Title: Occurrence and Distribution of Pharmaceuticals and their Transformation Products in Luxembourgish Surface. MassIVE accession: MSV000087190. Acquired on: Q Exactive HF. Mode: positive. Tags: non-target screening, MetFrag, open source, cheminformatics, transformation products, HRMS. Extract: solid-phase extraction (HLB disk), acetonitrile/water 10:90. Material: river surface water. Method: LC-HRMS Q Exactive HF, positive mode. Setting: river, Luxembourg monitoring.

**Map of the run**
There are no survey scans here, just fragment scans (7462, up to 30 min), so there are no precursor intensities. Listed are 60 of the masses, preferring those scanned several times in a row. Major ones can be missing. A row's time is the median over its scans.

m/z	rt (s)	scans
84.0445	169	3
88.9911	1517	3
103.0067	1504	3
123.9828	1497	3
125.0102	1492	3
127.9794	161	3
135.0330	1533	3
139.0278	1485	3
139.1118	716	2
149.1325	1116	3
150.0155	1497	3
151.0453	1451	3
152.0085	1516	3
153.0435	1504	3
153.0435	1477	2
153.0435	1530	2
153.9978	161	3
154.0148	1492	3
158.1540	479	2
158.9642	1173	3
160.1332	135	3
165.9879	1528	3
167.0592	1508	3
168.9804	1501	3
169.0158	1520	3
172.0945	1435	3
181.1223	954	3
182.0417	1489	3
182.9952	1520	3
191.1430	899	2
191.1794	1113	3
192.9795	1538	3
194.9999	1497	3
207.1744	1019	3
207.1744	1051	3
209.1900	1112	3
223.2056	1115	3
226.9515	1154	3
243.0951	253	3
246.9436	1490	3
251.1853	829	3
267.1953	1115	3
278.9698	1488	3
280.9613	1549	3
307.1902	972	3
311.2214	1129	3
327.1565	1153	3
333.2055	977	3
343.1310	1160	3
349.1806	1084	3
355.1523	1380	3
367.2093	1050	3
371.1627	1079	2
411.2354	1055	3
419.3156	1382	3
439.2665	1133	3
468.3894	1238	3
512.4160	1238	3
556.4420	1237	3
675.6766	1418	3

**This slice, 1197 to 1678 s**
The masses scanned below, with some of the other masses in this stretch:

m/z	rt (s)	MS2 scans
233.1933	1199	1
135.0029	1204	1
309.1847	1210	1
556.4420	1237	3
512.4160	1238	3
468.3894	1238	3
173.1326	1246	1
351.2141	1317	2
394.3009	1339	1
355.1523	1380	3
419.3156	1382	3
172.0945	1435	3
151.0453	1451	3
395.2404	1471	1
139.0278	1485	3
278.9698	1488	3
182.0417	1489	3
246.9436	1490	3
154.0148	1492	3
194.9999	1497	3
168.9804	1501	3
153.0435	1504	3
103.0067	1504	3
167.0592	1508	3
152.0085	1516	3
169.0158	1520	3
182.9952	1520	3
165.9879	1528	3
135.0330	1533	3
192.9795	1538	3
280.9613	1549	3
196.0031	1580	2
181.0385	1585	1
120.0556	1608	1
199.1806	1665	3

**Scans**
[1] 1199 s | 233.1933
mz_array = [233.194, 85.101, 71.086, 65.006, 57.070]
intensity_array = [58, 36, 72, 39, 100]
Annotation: Ion C13H29OS+, likely [M+H]+ of C13H28OS; structure open. Estimated probability 0.98.
Possible structures for C13H28OS [M+H]+ (probability):
- 1-methylsulfinyldodecane, CCCCCCCCCCCCS(C)=O (0.47)
- none of these (0.53)

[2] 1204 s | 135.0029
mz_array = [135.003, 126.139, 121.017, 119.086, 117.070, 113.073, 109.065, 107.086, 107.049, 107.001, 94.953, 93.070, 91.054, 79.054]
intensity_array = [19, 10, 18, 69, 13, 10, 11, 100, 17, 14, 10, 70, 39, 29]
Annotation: No annotation.

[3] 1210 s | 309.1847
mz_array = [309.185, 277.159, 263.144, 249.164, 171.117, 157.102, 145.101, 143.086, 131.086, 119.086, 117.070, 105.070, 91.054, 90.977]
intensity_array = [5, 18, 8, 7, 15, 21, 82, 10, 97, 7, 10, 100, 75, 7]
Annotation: Fragment formulas: 277.159 C20H21O+, 157.102 C12H13+, 145.101 C11H13+, 131.086 C10H11+, 105.070 C8H9+, 91.054 C7H7+. The ion is C21H25O2+. Estimated probability 1.00.

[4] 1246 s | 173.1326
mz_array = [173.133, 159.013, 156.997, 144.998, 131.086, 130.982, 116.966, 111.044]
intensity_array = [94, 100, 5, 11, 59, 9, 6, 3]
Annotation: Losses from the precursor: C3H6 to 131.086. Ion formula probably C13H17+.

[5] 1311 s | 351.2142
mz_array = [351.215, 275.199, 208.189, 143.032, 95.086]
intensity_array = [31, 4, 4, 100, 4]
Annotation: Formula candidates: C18H32NaO5+ 0.08.

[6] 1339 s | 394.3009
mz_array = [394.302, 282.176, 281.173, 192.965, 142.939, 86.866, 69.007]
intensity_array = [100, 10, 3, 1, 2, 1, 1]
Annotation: The ion is C22H42NaO4+. The selected precursor is its M+1 isotope peak.

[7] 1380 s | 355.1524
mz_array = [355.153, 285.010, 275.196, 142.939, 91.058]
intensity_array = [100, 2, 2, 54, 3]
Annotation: Formula candidates: C15H32O3PS2+ 0.14.

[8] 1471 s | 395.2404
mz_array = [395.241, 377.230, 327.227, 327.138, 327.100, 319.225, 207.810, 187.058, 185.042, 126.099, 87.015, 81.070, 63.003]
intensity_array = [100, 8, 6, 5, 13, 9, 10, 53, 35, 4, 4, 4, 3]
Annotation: Losses from the precursor: H2O to 377.230. Assigned product ions: 319.225 C18H32NaO3+, 187.058 C6H12NaO5+, 185.042 C6H10NaO5+. Ion formula probably C20H36NaO6+. Estimated probability 0.66.

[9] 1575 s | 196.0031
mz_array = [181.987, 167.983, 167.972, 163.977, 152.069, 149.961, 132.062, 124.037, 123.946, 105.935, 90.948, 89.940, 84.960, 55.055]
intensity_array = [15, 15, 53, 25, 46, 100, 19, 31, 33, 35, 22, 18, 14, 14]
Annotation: Likely iron adduct ion: FeC4H12O5+. Estimated probability 0.97.

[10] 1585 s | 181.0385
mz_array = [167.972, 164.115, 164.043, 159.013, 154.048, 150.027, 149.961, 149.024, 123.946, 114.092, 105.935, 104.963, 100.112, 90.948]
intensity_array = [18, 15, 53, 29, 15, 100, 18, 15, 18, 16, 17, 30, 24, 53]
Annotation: Unassigned.

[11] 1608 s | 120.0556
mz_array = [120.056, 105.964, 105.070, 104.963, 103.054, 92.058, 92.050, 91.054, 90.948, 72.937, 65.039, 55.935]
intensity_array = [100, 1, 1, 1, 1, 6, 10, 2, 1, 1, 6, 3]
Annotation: The ion is C6H6N3+.

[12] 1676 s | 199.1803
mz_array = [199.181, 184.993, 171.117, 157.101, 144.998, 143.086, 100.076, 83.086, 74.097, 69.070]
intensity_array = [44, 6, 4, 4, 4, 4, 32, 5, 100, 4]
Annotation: Assigned product ions: 100.076 C5H10NO+, 83.086 C6H11+, 74.097 C4H12N+, 69.070 C5H9+. [M+H]+ of C11H22N2O; a weak lead is 3-cyclohexyl-1,1-diethylurea, CCN(CC)C(=O)NC1CCCCC1 or something close to it. Estimated probability 0.51.
Possible structures for C11H22N2O [M+H]+ (probability):
- 3-cyclohexyl-1,1-diethylurea, CCN(CC)C(=O)NC1CCCCC1 (0.28)
- none of these (0.72)

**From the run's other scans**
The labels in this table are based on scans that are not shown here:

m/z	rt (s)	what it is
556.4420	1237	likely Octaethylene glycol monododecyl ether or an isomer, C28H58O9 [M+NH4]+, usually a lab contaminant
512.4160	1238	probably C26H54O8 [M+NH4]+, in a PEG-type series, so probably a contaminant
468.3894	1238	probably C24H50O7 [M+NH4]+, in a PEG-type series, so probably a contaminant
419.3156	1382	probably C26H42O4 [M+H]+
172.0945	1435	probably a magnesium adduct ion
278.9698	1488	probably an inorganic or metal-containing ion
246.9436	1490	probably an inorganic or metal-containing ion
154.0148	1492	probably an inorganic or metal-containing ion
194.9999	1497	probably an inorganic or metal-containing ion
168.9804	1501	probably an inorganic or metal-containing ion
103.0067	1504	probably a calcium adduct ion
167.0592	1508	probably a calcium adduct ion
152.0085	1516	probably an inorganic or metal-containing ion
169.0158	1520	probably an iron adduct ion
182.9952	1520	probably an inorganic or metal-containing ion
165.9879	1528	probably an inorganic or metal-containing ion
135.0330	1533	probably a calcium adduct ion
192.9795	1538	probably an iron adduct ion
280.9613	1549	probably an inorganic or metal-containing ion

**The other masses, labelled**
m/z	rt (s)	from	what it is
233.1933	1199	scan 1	probably C13H28OS [M+H]+
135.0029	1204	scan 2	unassigned
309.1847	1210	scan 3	C21H25O2+
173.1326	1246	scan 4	tentatively C13H17+
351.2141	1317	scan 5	unassigned
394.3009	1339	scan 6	perhaps an isotope peak of C22H42NaO4+
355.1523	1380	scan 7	unassigned
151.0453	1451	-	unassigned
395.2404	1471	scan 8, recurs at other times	tentatively C20H36NaO6+ (perhaps background, or a peak's tail)
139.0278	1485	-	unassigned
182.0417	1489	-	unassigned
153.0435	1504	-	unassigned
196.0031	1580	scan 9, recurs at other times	probably an iron adduct ion (perhaps background, or a peak's tail)
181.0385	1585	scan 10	unassigned
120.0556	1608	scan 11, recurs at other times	probably C6H6N3+ (perhaps background, or a peak's tail)
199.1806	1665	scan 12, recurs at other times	tentatively 3-cyclohexyl-1,1-diethylurea or an isomer, C11H22N2O [M+H]+ (perhaps background, or a peak's tail)